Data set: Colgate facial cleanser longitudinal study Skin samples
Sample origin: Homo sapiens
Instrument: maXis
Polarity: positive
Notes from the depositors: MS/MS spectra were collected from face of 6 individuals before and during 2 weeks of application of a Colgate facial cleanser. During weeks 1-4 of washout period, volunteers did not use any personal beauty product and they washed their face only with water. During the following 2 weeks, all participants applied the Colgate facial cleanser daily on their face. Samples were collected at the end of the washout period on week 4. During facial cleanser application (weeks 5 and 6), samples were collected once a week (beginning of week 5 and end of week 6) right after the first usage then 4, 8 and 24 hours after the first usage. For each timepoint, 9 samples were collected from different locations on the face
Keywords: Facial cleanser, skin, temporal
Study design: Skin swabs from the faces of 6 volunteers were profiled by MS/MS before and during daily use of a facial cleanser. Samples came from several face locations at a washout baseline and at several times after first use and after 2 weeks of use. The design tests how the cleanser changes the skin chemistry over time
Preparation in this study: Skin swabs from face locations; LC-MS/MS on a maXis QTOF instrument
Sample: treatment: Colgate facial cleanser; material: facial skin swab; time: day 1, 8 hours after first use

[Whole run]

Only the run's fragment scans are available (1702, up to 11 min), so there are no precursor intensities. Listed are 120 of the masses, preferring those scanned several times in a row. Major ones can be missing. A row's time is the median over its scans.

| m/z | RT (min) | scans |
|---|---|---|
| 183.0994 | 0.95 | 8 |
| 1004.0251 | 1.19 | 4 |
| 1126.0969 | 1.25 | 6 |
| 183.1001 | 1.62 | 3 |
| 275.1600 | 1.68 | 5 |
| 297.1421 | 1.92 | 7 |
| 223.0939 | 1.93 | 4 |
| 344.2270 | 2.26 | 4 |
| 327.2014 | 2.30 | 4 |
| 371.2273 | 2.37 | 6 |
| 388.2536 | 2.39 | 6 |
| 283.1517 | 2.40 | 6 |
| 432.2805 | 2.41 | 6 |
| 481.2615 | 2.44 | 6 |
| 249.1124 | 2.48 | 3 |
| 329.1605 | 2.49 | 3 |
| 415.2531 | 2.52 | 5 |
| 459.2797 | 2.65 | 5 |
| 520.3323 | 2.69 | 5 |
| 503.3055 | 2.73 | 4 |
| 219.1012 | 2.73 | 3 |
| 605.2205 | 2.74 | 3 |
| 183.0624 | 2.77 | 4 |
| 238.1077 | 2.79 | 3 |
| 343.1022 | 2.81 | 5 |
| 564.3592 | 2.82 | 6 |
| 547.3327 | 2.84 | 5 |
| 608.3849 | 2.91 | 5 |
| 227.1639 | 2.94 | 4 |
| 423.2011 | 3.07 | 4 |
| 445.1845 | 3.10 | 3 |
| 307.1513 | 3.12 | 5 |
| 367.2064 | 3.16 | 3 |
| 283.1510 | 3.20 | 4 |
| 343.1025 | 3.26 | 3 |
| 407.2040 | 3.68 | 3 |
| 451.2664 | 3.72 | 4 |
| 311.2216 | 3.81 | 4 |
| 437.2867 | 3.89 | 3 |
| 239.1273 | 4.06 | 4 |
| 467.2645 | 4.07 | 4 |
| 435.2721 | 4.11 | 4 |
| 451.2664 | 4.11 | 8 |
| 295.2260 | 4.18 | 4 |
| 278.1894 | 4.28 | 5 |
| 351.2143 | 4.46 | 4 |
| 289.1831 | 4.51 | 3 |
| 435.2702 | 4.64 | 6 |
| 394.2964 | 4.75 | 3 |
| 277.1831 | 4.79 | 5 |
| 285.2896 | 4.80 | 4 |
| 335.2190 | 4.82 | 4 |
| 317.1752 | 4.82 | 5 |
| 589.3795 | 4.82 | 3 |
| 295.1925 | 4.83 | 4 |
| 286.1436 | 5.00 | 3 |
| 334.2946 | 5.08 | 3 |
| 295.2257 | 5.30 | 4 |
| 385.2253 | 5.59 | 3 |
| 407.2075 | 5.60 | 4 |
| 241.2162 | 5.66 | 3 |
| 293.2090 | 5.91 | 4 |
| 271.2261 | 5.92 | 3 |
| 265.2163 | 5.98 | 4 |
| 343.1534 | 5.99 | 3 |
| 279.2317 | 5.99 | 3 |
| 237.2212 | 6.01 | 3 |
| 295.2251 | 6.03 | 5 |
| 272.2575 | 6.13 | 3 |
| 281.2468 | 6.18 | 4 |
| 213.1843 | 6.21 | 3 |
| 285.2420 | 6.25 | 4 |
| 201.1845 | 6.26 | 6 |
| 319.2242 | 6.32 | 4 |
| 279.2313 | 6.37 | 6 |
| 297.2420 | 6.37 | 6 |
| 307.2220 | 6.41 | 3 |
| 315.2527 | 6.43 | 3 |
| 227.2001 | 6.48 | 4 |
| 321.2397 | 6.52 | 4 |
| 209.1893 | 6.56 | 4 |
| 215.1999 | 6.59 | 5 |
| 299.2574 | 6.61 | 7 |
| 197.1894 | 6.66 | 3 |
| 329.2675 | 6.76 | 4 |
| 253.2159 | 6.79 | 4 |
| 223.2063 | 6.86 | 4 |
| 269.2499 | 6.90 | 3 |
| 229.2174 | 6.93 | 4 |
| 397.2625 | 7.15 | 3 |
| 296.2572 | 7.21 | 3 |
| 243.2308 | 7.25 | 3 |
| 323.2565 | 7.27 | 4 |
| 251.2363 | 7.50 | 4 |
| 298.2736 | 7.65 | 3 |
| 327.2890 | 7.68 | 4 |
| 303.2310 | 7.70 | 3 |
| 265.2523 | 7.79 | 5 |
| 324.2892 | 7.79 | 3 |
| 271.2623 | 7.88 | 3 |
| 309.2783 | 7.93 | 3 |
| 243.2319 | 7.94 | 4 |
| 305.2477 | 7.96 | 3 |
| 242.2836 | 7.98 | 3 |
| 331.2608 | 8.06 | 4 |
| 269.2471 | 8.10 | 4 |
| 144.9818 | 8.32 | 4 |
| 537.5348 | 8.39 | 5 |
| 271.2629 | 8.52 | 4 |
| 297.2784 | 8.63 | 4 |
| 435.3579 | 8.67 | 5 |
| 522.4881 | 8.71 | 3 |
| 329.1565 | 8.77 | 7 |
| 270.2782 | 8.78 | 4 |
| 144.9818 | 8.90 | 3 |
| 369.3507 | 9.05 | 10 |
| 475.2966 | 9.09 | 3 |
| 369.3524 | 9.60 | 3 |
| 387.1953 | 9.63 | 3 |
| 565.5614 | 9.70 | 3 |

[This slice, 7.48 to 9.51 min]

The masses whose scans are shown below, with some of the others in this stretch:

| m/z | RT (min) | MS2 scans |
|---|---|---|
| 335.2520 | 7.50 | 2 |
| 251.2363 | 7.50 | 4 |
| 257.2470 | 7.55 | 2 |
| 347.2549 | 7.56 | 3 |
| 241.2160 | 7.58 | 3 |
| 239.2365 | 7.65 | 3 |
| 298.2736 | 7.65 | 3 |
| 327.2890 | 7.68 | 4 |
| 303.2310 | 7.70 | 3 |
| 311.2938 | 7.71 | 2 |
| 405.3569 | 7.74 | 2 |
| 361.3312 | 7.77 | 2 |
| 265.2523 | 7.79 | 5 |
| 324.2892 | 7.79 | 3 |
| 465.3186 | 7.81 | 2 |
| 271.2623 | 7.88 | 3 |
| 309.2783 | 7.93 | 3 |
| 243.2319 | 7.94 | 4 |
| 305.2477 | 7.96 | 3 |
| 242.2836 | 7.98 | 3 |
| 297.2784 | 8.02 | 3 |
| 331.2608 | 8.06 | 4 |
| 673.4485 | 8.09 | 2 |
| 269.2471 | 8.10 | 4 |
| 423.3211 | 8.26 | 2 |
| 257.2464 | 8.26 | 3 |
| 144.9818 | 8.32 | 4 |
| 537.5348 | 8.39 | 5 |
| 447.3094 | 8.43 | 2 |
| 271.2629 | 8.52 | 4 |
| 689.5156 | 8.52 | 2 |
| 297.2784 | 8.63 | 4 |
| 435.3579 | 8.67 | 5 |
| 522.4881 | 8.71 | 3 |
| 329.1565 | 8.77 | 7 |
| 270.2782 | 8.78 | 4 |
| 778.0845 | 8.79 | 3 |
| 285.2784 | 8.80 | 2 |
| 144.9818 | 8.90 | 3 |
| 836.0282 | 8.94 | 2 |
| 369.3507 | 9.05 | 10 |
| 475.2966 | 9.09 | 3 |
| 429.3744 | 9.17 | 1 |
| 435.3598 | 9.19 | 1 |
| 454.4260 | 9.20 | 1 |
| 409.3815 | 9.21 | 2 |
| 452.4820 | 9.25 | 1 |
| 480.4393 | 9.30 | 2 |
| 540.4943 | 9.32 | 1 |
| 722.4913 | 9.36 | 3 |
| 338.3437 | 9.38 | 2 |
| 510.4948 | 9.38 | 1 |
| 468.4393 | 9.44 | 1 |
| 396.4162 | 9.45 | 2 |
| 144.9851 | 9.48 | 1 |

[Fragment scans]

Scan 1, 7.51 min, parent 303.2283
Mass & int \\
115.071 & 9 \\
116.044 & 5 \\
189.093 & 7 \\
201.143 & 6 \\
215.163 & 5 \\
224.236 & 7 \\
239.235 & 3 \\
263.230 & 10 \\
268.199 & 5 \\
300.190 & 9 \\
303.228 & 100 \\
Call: The ion is C18H32NaO2+. Another ion of the same compound would help confirm this.

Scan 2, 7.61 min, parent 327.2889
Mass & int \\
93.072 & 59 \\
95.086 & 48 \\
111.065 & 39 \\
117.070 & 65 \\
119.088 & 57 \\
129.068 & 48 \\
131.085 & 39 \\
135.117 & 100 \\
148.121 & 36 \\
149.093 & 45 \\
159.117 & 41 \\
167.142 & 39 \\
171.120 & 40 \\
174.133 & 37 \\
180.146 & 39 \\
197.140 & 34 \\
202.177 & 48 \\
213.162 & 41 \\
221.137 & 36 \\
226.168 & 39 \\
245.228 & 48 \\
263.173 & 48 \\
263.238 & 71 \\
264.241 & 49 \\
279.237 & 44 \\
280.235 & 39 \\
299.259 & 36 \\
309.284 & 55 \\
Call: Best ion formula, uncertain: C20H39O3+. Some main peaks are unassigned, so the spectrum may be mixed.

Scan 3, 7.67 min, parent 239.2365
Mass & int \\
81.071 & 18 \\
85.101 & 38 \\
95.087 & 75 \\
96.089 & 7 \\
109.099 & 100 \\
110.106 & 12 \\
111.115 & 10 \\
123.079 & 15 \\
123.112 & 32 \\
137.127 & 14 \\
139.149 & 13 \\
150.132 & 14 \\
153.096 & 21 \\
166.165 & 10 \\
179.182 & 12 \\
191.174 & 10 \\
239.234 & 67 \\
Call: Fragments with one fitting formula: 139.149 C10H19+, 95.087 C7H11+, 85.101 C6H13+.

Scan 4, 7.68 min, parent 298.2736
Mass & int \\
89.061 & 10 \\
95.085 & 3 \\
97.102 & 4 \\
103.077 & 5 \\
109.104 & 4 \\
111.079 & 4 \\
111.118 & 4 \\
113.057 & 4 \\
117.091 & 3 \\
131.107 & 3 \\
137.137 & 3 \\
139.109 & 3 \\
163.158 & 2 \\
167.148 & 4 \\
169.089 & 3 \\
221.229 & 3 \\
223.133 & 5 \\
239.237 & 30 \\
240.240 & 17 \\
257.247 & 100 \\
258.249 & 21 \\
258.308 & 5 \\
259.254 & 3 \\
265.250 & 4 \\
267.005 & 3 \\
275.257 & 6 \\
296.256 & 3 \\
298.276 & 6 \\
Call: The ion is C18H36NO2+. This scan alone may not settle the call. Confidence 0.93.
Peak formulas, by exact mass:
298.276 precursor
257.247 C16H33O2+ loss of C2H3N
239.237 C16H31O+ loss of C2H5NO
97.102 C7H13+

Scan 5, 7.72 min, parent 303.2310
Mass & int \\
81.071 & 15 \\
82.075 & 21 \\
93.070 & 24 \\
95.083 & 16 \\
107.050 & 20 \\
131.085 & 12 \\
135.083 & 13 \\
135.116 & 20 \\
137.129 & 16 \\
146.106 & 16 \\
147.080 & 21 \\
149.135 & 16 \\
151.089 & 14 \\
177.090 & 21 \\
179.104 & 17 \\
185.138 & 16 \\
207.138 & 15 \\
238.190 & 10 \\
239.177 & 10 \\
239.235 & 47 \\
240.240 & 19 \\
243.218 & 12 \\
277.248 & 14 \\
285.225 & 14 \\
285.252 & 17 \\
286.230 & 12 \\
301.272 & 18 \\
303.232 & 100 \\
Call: C20H31O2+; most likely C20H30O2 as [M+H]+. No structure assigned.

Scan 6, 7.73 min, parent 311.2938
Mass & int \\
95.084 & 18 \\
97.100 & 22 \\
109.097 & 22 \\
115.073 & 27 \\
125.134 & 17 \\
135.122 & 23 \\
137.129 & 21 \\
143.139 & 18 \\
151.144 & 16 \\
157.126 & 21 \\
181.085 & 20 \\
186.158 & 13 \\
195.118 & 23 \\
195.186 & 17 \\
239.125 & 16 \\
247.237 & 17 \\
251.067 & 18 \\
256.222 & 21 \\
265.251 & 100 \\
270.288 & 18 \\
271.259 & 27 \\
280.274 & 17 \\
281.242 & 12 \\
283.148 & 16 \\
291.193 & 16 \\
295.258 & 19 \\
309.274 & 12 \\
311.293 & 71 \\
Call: Likely the lipid FA 18:1 ethyl ester (C20H38O2, [M+H]+). Some main peaks are unassigned, so the spectrum may be mixed.

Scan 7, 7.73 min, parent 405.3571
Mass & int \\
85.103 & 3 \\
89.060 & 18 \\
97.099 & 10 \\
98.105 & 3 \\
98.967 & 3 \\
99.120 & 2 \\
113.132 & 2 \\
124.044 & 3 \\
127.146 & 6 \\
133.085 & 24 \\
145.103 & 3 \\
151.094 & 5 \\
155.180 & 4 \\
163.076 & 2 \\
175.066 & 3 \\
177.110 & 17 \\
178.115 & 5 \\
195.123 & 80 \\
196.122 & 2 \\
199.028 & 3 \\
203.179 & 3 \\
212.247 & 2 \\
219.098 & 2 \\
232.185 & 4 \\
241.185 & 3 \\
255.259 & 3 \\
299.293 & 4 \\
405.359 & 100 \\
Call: C23H49O5+; most likely C23H48O5 as [M+H]+. No structure assigned. This scan alone may not settle the call. Confidence 0.86.
Peak formulas, by exact mass:
405.359 precursor
299.293 C19H39O2+
195.123 C8H19O5+
155.180 C11H23+
Possible structures for C23H48O5 [M+H]+ (probability):
2-[2-[2-(2-pentadecoxyethoxy)ethoxy]ethoxy]ethanol, CCCCCCCCCCCCCCCOCCOCCOCCOCCO: 0.31
1-[2-[2-[2-(2-pentoxyethoxy)ethoxy]ethoxy]ethoxy]decane, CCCCCCCCCCOCCOCCOCCOCCOCCCCC: 0.05
1-[2-[2-[2-(2-heptoxyethoxy)ethoxy]ethoxy]ethoxy]octane, CCCCCCCCOCCOCCOCCOCCOCCCCCCC: 0.04
2-[2-[2-(4-tridecoxybutoxy)ethoxy]ethoxy]ethanol, CCCCCCCCCCCCCOCCCCOCCOCCOCCO: 0.04
2-[2-[2-(2-pentadecan-8-yloxyethoxy)ethoxy]ethoxy]ethanol, CCCCCCCC(CCCCCCC)OCCOCCOCCOCCO: 0.03
something else: 0.53

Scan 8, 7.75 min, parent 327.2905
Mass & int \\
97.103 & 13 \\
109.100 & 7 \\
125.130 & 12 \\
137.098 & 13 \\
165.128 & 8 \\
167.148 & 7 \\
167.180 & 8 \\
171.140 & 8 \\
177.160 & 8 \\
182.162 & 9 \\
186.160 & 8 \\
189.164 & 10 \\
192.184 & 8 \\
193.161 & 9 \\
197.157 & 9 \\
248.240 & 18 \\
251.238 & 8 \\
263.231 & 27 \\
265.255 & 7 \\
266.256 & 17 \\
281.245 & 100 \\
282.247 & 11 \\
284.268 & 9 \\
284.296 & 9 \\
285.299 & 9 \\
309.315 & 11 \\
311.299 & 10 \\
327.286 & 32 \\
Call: Best ion formula, uncertain: C20H39O3+. This scan alone may not settle the call.

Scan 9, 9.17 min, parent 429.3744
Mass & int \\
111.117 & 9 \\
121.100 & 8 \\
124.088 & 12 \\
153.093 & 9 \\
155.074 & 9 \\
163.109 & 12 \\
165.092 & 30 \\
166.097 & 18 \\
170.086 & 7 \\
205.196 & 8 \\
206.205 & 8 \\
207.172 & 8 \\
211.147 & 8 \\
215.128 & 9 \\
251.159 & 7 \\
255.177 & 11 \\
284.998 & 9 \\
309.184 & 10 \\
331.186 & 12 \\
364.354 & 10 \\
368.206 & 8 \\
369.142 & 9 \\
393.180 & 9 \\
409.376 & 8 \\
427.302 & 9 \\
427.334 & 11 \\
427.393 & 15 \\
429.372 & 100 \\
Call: The ion is C29H49O2+. This scan alone may not settle the call.

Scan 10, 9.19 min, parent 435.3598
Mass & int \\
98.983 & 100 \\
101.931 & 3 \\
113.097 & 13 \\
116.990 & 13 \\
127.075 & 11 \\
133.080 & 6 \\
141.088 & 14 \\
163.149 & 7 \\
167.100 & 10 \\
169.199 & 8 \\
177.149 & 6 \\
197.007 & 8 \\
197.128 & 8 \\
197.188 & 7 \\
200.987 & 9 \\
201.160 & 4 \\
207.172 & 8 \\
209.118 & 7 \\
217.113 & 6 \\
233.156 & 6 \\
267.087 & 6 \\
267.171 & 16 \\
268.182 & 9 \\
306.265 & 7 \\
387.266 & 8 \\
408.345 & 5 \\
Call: Best ion formula, uncertain: C24H52O4P+. Confidence 0.87. Likely class: Organic phosphoric acids and derivatives.
Peak formulas, by exact mass:
267.171 C12H28O4P+
197.128 C8H22O3P+
163.149 C12H19+
113.097 C7H13O+
98.983 H4O4P+
Possible structures for C24H51O4P [M+H]+ (probability):
Tris(2-ethylhexyl)phosphate, CCCCC(CC)COP(=O)(OCC(CC)CCCC)OCC(CC)CCCC: 0.25
didodecyl hydrogen phosphate, CCCCCCCCCCCCOP(=O)(O)OCCCCCCCCCCCC: 0.05
trioctyl phosphate, CCCCCCCCOP(=O)(OCCCCCCCC)OCCCCCCCC: 0.04
something else: 0.66

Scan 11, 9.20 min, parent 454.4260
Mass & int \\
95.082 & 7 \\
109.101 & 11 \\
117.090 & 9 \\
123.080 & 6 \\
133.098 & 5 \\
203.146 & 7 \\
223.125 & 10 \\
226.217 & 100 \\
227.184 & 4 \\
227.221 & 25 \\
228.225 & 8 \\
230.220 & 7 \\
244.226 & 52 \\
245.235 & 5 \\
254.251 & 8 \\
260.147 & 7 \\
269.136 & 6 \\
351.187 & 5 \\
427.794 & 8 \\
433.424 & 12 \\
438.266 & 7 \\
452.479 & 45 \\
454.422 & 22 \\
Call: Best ion formula, uncertain: C28H56NO3+. This scan alone may not settle the call. Confidence 0.81.
Peak formulas, by exact mass:
454.422 precursor
244.226 C14H30NO2+
226.217 C14H28NO+
123.080 C8H11O+
117.090 C6H13O2+
109.101 C8H13+

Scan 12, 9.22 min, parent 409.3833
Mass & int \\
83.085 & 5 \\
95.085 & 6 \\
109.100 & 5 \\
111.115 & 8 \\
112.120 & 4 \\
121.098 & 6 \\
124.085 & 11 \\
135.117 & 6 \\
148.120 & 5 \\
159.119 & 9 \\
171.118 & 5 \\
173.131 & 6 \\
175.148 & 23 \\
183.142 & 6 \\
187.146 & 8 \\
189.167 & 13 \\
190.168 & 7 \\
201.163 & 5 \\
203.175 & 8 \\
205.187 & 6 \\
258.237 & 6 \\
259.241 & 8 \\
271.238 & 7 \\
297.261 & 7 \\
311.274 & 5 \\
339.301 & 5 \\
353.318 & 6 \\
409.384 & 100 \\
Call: Best ion formula, uncertain: C30H49+. This scan alone may not settle the call.

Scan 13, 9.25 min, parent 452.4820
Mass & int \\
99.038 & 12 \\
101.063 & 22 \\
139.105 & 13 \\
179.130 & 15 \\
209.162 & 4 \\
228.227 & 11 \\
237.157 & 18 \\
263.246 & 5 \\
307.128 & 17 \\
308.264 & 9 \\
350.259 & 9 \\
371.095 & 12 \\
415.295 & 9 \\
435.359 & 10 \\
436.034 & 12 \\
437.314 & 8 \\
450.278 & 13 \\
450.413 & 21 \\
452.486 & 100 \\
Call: Best ion formula, uncertain: C30H62NO+. This scan alone may not settle the call. Some main peaks are unassigned, so the spectrum may be mixed.

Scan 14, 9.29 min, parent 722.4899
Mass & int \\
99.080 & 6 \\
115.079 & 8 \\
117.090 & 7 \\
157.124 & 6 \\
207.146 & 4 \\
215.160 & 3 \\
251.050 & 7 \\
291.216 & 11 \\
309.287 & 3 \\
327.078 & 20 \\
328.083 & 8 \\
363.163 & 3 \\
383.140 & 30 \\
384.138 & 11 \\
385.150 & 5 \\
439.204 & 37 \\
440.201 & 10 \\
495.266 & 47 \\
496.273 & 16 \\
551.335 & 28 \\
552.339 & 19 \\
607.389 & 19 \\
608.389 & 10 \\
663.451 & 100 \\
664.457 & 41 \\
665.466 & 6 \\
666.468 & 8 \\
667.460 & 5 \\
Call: Best ion formula, uncertain: C44H69NO5P+. Confidence 0.58.
Peak formulas, by exact mass:
666.468 C41H65NO4P+ loss of C3H4O
665.466 C42H66O4P+ loss of C2H3NO
663.451 C42H64O4P+ loss of C2H5NO
608.389 C37H55NO4P+
607.389 C38H56O4P+
495.266 C30H40O4P+
440.201 C25H31NO4P+
439.204 C26H32O4P+
117.090 C6H13O2+
99.080 C6H11O+

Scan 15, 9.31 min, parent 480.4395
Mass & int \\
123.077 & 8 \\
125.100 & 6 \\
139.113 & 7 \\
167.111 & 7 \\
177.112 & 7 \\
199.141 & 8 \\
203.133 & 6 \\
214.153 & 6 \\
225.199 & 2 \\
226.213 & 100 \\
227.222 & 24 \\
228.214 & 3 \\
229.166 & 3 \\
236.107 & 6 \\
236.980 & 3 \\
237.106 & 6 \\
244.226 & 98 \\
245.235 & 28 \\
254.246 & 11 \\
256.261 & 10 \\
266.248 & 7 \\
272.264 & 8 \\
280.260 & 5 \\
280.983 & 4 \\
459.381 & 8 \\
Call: Best ion formula, uncertain: C30H58NO3+. This scan alone may not settle the call. Confidence 0.82.
Peak formulas, by exact mass:
266.248 C17H32NO+
256.261 C16H34NO+
254.246 C16H32NO+
244.226 C14H30NO2+

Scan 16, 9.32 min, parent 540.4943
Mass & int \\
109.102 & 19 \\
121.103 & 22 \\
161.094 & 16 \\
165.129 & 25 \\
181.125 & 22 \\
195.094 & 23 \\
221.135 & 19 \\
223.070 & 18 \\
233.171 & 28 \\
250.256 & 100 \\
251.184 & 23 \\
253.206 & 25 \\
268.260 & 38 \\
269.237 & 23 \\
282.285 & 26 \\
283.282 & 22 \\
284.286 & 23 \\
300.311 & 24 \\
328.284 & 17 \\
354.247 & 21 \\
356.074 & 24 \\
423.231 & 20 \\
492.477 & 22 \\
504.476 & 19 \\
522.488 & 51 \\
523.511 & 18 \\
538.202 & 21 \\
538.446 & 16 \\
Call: Best ion formula, uncertain: C33H66NO4+. Some main peaks are unassigned, so the spectrum may be mixed.

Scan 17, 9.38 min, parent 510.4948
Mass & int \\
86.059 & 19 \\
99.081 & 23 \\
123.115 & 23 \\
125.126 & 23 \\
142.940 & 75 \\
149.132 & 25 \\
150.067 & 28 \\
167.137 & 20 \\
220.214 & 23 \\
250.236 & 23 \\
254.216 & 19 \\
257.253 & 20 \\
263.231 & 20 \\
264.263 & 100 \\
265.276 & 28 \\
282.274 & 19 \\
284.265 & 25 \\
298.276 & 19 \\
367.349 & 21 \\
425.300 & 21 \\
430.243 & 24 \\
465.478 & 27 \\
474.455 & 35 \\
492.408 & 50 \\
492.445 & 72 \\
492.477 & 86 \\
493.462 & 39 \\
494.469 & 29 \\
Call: Fragments with one fitting formula: 149.132 C11H17+, 99.081 C6H11O+, 86.059 C4H8NO+.

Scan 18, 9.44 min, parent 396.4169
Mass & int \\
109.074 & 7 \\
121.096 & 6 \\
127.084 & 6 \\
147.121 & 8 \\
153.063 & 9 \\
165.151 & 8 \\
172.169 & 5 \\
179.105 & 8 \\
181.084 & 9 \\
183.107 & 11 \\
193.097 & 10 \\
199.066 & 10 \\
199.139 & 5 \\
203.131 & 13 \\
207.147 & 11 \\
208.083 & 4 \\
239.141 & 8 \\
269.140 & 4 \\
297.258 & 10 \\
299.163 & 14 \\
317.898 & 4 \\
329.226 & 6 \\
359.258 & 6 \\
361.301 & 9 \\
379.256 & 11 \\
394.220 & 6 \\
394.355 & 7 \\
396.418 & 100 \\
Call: Best ion formula, uncertain: C26H54NO+. This scan alone may not settle the call.

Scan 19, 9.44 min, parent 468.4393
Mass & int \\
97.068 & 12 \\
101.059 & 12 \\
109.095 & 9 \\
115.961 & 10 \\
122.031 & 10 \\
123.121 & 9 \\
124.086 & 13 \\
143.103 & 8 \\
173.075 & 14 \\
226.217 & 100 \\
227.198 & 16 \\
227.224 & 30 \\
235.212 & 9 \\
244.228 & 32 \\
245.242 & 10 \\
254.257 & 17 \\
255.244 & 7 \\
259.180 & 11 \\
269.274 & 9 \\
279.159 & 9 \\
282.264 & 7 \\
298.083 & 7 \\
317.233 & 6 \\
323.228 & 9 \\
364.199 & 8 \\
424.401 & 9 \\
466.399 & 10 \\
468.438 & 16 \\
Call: Best ion formula, uncertain: C29H58NO3+. Confidence 0.84.
Peak formulas, by exact mass:
468.438 precursor
244.228 C14H30NO2+
226.217 C14H28NO+
101.059 C5H9O2+

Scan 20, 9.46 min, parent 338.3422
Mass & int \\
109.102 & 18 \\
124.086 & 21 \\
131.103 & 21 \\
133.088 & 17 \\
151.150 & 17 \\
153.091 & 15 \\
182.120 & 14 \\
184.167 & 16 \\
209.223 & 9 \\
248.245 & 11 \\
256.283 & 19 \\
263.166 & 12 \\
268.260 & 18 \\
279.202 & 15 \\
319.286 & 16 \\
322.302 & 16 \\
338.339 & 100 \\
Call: Best ion formula, uncertain: C22H44NO+. This scan alone may not settle the call.

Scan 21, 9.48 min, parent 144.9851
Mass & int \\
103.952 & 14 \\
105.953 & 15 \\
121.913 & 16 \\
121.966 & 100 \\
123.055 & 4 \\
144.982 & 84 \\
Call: Reads as inorganic or metal-containing ion. Confidence 0.80.

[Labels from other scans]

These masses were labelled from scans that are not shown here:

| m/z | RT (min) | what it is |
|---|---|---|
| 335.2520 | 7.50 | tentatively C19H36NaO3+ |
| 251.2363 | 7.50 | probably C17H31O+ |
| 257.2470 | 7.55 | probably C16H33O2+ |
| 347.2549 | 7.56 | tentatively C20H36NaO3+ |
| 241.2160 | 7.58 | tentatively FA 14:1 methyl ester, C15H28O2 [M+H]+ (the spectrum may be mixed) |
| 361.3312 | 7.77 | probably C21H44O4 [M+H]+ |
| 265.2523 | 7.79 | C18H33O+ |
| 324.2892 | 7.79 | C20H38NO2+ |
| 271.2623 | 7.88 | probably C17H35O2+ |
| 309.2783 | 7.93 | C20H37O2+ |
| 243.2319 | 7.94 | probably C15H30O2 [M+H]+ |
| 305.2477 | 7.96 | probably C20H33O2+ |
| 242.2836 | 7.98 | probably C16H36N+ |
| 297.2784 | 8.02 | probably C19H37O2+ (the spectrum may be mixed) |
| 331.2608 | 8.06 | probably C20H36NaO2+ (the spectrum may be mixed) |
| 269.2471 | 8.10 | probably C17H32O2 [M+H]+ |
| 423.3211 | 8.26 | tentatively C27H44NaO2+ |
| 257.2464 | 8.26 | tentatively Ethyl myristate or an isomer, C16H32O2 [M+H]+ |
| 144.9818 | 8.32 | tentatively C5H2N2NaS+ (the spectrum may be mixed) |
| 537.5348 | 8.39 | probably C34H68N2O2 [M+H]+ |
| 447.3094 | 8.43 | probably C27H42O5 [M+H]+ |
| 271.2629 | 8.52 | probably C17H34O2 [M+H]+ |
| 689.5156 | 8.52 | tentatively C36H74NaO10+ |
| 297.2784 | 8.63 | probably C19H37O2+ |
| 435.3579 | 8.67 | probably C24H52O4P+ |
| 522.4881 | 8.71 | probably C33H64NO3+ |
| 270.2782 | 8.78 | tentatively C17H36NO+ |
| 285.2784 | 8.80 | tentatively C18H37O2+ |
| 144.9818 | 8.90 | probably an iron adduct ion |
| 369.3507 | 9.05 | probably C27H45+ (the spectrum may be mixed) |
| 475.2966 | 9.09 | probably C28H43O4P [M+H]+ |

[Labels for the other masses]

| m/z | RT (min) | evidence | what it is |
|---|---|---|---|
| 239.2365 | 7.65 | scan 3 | not assigned |
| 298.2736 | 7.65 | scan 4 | probably C18H36NO2+ |
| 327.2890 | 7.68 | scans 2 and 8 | tentatively C20H39O3+ (the spectrum may be mixed) |
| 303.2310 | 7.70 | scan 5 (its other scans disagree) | probably C20H30O2 [M+H]+ |
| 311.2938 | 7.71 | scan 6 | likely FA 18:1 ethyl ester, C20H38O2 [M+H]+ (the spectrum may be mixed) |
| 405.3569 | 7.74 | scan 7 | probably C23H48O5 [M+H]+ |
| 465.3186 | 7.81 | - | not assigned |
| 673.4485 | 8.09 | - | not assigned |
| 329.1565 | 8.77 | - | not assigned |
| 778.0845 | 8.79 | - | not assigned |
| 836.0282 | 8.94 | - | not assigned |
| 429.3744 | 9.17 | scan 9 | probably C29H49O2+ |
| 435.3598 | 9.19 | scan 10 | tentatively C24H52O4P+ |
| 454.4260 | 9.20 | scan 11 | tentatively C28H56NO3+ |
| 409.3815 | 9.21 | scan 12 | tentatively C30H49+ |
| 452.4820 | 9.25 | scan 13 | tentatively C30H62NO+ (the spectrum may be mixed) |
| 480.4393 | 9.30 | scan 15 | tentatively C30H58NO3+ |
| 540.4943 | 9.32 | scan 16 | tentatively C33H66NO4+ (the spectrum may be mixed) |
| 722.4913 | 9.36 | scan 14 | tentatively C44H69NO5P+ |
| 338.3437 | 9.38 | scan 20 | tentatively C22H44NO+ |
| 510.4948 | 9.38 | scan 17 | not assigned |
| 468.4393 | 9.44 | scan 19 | tentatively C29H58NO3+ |
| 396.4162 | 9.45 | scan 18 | tentatively C26H54NO+ |
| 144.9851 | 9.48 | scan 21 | probably an inorganic or metal-containing ion |